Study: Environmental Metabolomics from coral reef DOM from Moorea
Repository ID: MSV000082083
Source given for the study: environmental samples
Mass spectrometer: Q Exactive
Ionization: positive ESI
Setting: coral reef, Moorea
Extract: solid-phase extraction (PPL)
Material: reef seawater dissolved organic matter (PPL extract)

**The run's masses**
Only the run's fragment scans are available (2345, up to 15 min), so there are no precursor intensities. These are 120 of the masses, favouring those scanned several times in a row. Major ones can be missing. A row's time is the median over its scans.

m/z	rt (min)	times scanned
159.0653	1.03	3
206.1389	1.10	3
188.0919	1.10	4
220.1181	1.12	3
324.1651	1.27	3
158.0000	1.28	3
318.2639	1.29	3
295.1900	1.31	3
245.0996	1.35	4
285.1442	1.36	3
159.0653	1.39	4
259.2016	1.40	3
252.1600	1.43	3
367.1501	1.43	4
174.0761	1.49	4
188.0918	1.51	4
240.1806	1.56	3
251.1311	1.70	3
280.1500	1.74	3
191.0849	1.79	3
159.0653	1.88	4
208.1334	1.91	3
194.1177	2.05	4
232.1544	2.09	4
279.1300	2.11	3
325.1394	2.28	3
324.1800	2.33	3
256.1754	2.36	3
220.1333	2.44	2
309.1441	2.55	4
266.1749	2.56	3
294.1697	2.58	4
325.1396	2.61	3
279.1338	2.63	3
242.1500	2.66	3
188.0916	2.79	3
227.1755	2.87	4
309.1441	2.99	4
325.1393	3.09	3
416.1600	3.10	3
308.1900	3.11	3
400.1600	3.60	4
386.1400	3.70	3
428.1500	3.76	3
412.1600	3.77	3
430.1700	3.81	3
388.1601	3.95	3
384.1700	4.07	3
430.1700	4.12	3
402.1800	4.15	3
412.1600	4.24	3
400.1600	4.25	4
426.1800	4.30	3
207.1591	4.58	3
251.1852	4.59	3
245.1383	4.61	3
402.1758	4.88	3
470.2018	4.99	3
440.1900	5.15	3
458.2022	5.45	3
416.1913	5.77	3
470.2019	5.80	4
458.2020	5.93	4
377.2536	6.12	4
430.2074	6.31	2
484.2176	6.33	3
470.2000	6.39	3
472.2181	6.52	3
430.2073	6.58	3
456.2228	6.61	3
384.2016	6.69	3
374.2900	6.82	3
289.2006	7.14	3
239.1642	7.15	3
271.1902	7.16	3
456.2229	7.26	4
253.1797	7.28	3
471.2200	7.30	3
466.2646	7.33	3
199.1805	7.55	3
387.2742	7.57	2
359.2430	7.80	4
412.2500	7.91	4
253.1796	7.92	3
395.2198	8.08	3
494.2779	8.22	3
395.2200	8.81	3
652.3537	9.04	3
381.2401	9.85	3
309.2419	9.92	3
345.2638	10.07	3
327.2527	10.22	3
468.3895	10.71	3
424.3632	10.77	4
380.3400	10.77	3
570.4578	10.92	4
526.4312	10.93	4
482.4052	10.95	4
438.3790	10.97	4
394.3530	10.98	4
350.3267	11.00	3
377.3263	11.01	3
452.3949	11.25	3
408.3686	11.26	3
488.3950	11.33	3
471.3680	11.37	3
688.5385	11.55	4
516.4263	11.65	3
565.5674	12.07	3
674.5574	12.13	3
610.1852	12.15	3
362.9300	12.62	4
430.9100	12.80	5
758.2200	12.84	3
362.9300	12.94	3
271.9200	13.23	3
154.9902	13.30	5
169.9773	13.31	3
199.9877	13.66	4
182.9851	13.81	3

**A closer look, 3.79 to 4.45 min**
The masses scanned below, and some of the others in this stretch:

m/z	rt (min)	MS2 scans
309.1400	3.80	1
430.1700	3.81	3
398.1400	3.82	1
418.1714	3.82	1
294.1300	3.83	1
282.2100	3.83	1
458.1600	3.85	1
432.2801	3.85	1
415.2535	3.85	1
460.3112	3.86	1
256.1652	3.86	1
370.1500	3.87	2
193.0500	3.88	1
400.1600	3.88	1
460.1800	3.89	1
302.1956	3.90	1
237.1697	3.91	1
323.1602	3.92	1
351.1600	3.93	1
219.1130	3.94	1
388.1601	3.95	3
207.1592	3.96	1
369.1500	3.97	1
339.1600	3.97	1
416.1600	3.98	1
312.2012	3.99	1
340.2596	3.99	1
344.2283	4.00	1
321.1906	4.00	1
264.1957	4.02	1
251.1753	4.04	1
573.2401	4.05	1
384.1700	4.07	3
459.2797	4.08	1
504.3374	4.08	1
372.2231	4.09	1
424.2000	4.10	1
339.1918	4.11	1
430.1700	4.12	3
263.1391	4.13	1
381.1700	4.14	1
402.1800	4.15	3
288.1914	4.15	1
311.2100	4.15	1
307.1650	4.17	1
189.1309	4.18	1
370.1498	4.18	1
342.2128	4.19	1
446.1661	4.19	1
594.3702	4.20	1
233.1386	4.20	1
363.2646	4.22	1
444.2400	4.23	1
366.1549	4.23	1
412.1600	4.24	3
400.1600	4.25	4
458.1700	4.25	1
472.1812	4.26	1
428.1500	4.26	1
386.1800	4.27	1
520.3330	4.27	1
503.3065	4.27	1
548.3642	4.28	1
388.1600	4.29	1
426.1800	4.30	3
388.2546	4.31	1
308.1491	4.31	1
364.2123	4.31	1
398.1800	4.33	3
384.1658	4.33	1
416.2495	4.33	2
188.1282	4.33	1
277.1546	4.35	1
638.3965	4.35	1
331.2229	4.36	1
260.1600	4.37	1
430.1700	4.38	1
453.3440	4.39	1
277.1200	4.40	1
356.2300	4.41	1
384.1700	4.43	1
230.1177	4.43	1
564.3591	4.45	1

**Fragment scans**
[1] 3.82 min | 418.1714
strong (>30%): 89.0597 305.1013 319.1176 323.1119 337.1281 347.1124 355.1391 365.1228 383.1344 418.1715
Likely formula C18H24O10 ([M+NH4]+, ion C18H28NO10+).

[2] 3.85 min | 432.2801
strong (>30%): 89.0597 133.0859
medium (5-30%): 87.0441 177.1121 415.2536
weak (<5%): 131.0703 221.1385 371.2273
Losses from the precursor: NH3 to 415.2536. Assigned product ions: 415.2536 C18H39O10+, 177.1121 C8H17O4+, 133.0859 C6H13O3+, 89.0597 C4H9O2+, 87.0441 C4H7O2+. Likely Nonaethylene glycol, OCCOCCOCCOCCOCCOCCOCCOCCOCCO (C18H38O10, [M+NH4]+). Likely class: Organooxygen compounds.
Possible structures for C18H38O10 [M+NH4]+ (probability): 0.88 Nonaethylene glycol, OCCOCCOCCOCCOCCOCCOCCOCCOCCO | 0.12 none of these

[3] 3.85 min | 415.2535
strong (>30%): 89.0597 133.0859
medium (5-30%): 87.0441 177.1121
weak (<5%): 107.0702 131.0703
Elutes with scan 2, and together they fit one molecule, C18H38O10, as [M+NH4]+ there and [M+H]+ here. Fragment formulas: 177.1121 C8H17O4+, 133.0859 C6H13O3+, 89.0597 C4H9O2+. Tentative: Nonaethylene glycol (C18H38O10, [M+H]+), C(COCCOCCOCCOCCOCCOCCOCCO)OCCO, or a close isomer. Class: Organooxygen compounds.

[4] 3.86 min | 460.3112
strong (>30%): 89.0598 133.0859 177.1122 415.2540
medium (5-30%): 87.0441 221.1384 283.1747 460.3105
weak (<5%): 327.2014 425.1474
Likely formula C20H42O10 ([M+NH4]+, ion C20H46NO10+). Likely class: Organooxygen compounds.

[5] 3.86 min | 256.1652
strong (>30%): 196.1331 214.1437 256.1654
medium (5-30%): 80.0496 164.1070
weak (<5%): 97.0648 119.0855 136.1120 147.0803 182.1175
Fragments: 214.1437 C11H20NO3+, 196.1331 C11H18NO2+, 164.1070 C10H14NO+, 80.0496 C5H6N+. Likely formula C12H21N3O3 ([M+H]+, ion C12H22N3O3+).

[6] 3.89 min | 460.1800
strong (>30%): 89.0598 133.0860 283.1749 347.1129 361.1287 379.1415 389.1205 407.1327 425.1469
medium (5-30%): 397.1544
Assigned ions: 407.1327 C20H23O9+, 133.0860 C6H13O3+, 89.0598 C4H9O2+. Likely formula C20H26O11 ([M+NH4]+, ion C20H30NO11+).

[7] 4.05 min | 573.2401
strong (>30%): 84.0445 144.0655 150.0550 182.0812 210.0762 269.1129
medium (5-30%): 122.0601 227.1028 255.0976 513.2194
Composition C24H37N4O12+; not identified further. Likely class: Carboxylic acids and derivatives.

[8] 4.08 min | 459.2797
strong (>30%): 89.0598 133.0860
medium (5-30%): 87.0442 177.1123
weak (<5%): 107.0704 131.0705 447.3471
Assigned product ions: 177.1123 C8H17O4+, 133.0860 C6H13O3+, 89.0598 C4H9O2+, 87.0442 C4H7O2+. Best structure, with high confidence: decaethylene glycol, OCCOCCOCCOCCOCCOCCOCCOCCOCCOCCO (C20H42O11, [M+H]+). Likely class: Organooxygen compounds.
Possible structures for C20H42O11 [M+H]+ (probability): 0.92 decaethylene glycol, OCCOCCOCCOCCOCCOCCOCCOCCOCCOCCO | 0.08 none of these

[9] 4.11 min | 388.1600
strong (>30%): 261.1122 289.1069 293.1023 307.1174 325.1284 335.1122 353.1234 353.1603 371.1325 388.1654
Likely formula C17H22O9 ([M+NH4]+, ion C17H26NO9+). Likely class: Prenol lipids.

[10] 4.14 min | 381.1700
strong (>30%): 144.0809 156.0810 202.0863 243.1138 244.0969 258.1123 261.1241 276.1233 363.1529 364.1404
Probably not a sample metabolite as such: calcium adduct ion, CaC17H29N2O5+.

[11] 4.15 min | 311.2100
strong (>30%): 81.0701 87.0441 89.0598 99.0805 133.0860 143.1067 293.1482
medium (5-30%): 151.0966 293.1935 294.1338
Low-mass fragments fit 133.0860 C6H13O3+, 99.0805 C6H11O+, 89.0598 C4H9O2+, 87.0441 C4H7O2+, 81.0701 C6H9+. Often a marker: 133.0860 (polyethylene glycol unit), 89.0598 (polyethylene glycol unit); isomers are possible.

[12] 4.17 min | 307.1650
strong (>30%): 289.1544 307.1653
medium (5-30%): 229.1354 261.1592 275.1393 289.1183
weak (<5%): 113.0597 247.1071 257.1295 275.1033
Fragment formulas: 289.1544 C16H21N2O3+, 275.1393 C15H19N2O3+, 261.1592 C15H21N2O2+. Likely formula C16H22N2O4 ([M+H]+, ion C16H23N2O4+).

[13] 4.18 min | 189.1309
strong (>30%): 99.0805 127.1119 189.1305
Assigned product ions: 127.1119 C8H15O+, 99.0805 C6H11O+. Likely formula C10H21OS ([M]+, ion C10H21OS+).
Possible structures for C10H21OS [M]+ (probability): 0.15 CCCCCC(=O)CC[S+](C)C (in silico) | 0.85 none of these

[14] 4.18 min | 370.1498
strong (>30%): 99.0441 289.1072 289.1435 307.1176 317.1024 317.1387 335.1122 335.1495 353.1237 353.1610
Composition C17H24NO8+; not identified further.

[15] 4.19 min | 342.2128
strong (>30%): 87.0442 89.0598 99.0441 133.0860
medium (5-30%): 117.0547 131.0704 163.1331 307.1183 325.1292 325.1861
Assigned ions: 133.0860 C6H13O3+, 99.0441 C5H7O2+, 89.0598 C4H9O2+, 87.0442 C4H7O2+. Likely formula C14H28O8 ([M+NH4]+, ion C14H32NO8+).
Possible structures for C14H28O8 [M+NH4]+ (probability): 0.23 COC(=O)CCOCCOCCOCCOCCOCCO | 0.77 none of these

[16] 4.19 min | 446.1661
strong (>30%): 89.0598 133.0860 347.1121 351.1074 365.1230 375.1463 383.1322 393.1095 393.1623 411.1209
Assigned product ions: 365.1230 C18H21O8+, 347.1121 C18H19O7+, 133.0860 C6H13O3+, 89.0598 C4H9O2+. Composition C19H28NO11+; not identified further.

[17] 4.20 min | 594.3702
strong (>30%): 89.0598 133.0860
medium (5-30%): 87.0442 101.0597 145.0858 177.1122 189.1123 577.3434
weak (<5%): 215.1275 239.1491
Fragment formulas: 177.1122 C8H17O4+, 145.0858 C7H13O3+, 133.0860 C6H13O3+, 101.0597 C5H9O2+, 89.0598 C4H9O2+, 87.0442 C4H7O2+. Likely formula C25H52O14 ([M+NH4]+, ion C25H56NO14+). Likely class: Glycerolipids.
Possible structures for C25H52O14 [M+NH4]+ (probability): 0.07 OCCOCCOCCOCCOCCOCCOCC(O)COCCOCCOCCOCCOCCO (in silico) | 0.05 OCCOCCOCCOCCOCCOCCOCCOCCOCCOCCOCCOCC(O)CO (in silico) | 0.04 COC(O)COCCOCCOCCOCCOCCOCCOCCOCCOCCOCCOCCO | 0.03 OCCOCCOCCOCCOCCOCCOCCOCC(O)COCCOCCOCCOCCO (in silico) | 0.81 none of these

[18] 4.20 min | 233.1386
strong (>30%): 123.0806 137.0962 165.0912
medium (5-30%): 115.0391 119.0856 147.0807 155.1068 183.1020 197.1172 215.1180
Assigned product ions: 165.0912 C10H13O2+, 137.0962 C9H13O+, 123.0806 C8H11O+. Likely formula C11H20O5 ([M+H]+, ion C11H21O5+).

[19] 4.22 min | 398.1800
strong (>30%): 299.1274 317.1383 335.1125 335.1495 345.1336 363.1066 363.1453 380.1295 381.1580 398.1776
No annotation.

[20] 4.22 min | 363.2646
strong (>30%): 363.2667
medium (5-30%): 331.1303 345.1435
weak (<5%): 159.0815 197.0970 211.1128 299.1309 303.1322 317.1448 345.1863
Not annotated.

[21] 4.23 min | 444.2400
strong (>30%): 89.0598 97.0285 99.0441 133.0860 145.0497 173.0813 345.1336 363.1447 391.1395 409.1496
Low-mass fragments fit 145.0497 C6H9O4+, 133.0860 C6H13O3+, 99.0441 C5H7O2+, 97.0285 C5H5O2+, 89.0598 C4H9O2+. Often a marker: 133.0860 (polyethylene glycol unit), 89.0598 (polyethylene glycol unit); isomers are possible.

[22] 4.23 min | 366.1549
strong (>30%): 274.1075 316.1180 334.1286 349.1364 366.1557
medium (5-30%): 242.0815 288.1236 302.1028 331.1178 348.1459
Losses from the precursor: CH4O to 334.1286, H2O + NH3 to 331.1178. Fragments: 334.1286 C17H20NO6+, 316.1180 C17H18NO5+, 274.1075 C15H16NO4+. Likely formula C18H23NO7 ([M+H]+, ion C18H24NO7+).

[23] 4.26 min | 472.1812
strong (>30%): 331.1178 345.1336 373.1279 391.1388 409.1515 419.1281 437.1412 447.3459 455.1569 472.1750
Composition C21H30NO11+; not identified further.

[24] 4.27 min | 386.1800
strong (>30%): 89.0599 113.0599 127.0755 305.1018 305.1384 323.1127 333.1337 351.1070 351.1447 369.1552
Likely formula C18H24O8 ([M+NH4]+, ion C18H28NO8+).

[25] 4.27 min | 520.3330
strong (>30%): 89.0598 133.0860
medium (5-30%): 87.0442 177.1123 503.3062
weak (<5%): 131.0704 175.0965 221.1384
Assigned ions: 177.1123 C8H17O4+, 133.0860 C6H13O3+, 89.0598 C4H9O2+. C22H46O12, seen as [M+NH4]+. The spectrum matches undecaethylene glycol, OCCOCCOCCOCCOCCOCCOCCOCCOCCOCCOCCO (MSI level 2). Belongs to Organic oxygen compounds / Organooxygen compounds.

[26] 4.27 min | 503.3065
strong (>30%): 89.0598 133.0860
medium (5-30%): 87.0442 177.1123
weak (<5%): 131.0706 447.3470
Comes out with scan 25, and the two masses fit one molecule, C22H46O12, as [M+NH4]+ there and [M+H]+ here. undecaethylene glycol, C22H46O12, [M+H]+, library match (level 2). SMILES C(COCCOCCOCCOCCOCCOCCO)OCCOCCOCCOCCO. (Organic oxygen compounds / Organooxygen compounds)

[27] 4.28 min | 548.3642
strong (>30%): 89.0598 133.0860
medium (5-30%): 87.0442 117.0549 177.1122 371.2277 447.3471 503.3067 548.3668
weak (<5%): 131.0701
Likely formula C24H50O12 ([M+NH4]+, ion C24H54NO12+). Likely class: Organooxygen compounds.
Possible structures for C24H50O12 [M+NH4]+ (probability): 0.13 CCOCCOCCOCCOCCOCCOCCOCCOCCOCCOCCOCCO (in silico) | 0.87 none of these

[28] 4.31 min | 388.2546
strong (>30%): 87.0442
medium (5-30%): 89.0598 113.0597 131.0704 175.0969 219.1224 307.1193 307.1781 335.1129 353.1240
Fragments: 131.0704 C6H11O3+, 113.0597 C6H9O2+, 89.0598 C4H9O2+, 87.0442 C4H7O2+. Tentatively Octaethylene glycol, OCCOCCOCCOCCOCCOCCOCCOCCO (C16H34O9, [M+NH4]+).
Possible structures for C16H34O9 [M+NH4]+ (probability): 0.56 Octaethylene glycol, OCCOCCOCCOCCOCCOCCOCCOCCO | 0.44 none of these

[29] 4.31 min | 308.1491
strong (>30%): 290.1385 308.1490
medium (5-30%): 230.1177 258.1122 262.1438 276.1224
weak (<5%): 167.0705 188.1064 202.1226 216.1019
Likely formula C16H21NO5 ([M+H]+, ion C16H22NO5+).

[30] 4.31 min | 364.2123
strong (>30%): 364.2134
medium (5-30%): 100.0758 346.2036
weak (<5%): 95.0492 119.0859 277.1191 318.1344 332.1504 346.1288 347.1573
Composition C20H30NO5+; not identified further.

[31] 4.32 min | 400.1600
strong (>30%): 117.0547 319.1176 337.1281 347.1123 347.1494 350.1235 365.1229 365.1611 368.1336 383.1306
Composition C18H26NO9+; not identified further.

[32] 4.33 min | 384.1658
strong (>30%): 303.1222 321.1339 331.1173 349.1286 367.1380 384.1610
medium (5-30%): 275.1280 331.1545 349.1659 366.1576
Composition C18H26NO8+; not identified further.

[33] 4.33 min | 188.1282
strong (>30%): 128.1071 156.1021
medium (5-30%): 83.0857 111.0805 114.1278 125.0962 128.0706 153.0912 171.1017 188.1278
Likely formula C9H17NO3 ([M+H]+, ion C9H18NO3+).

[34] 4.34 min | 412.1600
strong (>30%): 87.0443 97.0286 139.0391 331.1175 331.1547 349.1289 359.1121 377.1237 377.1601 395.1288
Losses from the precursor: H2O + NH3 to 377.1237. Composition C19H26NO9+; not identified further. A better scan would help confirm this.

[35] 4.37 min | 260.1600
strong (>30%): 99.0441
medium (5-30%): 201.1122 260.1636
Low-mass fragments fit 99.0441 C5H7O2+. Formula candidates: C11H22N3O4+, score 0.25.

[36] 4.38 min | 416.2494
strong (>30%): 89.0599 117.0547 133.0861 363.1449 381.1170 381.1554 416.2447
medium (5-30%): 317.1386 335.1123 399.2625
Composition C17H38NO10+; not identified further. A better scan would help confirm this. Much of the strong signal is not assigned to this ion.

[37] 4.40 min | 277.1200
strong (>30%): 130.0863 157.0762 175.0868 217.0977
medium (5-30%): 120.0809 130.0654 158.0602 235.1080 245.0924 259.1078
Low-mass fragments fit 157.0762 C10H9N2+, 130.0863 C6H12NO2+, 130.0654 C9H8N+, 120.0809 C8H10N+. Often a marker: 120.0809 (phenylalanine immonium); isomers are possible.

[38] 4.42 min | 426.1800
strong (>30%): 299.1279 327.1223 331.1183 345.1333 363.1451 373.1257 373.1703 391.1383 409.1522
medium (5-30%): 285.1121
Not annotated.

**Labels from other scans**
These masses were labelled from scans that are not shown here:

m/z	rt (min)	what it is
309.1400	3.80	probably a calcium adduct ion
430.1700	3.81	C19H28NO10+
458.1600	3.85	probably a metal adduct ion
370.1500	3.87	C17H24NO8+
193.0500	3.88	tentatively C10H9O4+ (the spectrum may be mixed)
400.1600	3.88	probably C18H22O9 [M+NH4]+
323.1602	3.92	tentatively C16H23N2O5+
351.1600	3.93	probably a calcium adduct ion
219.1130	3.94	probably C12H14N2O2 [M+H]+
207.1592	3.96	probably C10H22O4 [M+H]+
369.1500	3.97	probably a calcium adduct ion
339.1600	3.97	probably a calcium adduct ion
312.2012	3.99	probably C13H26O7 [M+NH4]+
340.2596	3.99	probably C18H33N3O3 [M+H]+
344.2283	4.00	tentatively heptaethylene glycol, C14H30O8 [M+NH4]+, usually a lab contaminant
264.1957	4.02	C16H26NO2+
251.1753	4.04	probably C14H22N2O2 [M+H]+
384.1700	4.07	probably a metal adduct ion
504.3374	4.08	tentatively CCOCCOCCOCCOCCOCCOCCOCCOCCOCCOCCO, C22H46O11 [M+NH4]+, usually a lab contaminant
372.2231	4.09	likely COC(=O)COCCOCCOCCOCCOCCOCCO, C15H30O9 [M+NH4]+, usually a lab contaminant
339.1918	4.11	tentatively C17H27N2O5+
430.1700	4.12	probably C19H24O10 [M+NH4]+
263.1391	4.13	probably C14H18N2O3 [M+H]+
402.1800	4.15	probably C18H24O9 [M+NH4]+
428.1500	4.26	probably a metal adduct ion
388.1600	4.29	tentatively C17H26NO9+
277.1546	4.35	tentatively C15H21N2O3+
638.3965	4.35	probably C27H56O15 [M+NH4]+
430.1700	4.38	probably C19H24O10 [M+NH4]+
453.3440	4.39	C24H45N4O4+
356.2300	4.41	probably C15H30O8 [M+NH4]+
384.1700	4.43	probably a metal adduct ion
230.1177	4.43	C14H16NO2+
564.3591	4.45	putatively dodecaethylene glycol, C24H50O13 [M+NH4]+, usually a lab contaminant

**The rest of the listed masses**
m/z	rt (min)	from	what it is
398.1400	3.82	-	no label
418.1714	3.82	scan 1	probably C18H24O10 [M+NH4]+
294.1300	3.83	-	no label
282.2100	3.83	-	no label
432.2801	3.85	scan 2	likely Nonaethylene glycol, C18H38O10 [M+NH4]+, usually a lab contaminant
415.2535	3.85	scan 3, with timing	probably [M+H]+ of the molecule that gives 432.2801 (likely Nonaethylene glycol), usually a lab contaminant
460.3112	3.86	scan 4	probably C20H42O10 [M+NH4]+, in a PEG-type series, so probably a contaminant
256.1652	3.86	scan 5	probably C12H21N3O3 [M+H]+
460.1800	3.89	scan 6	probably C20H26O11 [M+NH4]+
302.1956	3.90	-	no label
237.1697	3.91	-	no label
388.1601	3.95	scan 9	probably C17H22O9 [M+NH4]+
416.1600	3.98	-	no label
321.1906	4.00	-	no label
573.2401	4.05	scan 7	C24H37N4O12+
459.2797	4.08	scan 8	decaethylene glycol, C20H42O11 [M+H]+, usually a lab contaminant
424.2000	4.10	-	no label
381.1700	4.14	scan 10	probably a calcium adduct ion
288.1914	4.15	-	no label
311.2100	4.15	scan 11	no label
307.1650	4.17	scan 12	probably C16H22N2O4 [M+H]+
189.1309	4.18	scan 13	probably C10H21OS [M]+
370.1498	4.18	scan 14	C17H24NO8+
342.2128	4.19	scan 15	probably C14H28O8 [M+NH4]+, in a PEG-type series, so probably a contaminant
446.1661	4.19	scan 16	C19H28NO11+
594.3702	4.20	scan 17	probably C25H52O14 [M+NH4]+
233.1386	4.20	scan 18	probably C11H20O5 [M+H]+
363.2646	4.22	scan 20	no label
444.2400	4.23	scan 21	no label
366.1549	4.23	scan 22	probably C18H23NO7 [M+H]+
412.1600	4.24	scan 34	probably C19H26NO9+
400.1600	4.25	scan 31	C18H26NO9+
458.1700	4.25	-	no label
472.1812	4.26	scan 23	C21H30NO11+
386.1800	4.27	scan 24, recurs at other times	probably C18H24O8 [M+NH4]+ (perhaps background, or a peak's tail)
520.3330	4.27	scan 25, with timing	probably [M+NH4]+ of the molecule that gives 503.3065 (putatively undecaethylene glycol), usually a lab contaminant
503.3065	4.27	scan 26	putatively undecaethylene glycol, C22H46O12 [M+H]+, usually a lab contaminant
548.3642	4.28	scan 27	probably C24H50O12 [M+NH4]+, in a PEG-type series, so probably a contaminant
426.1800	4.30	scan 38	no label
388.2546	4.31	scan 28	tentatively Octaethylene glycol, C16H34O9 [M+NH4]+, usually a lab contaminant
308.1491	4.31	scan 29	probably C16H21NO5 [M+H]+
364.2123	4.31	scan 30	probably C20H30NO5+
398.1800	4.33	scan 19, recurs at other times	no label (perhaps background, or a peak's tail)
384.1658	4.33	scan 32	C18H26NO8+
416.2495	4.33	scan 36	probably C17H38NO10+ (the spectrum may be mixed), in a PEG-type series, so probably a contaminant
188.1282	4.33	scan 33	probably C9H17NO3 [M+H]+
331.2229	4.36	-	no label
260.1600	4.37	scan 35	no label
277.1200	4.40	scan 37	no label

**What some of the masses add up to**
- At 3.85 min, 2 masses probably come from one molecule, likely Nonaethylene glycol (C18H38O10), usually a lab contaminant: 432.2801 [M+NH4]+ and 415.2535 [M+H]+.
- At 4.27 min, 2 masses probably come from one molecule, putatively undecaethylene glycol (C22H46O12), usually a lab contaminant: 503.3065 [M+H]+ and 520.3330 [M+NH4]+.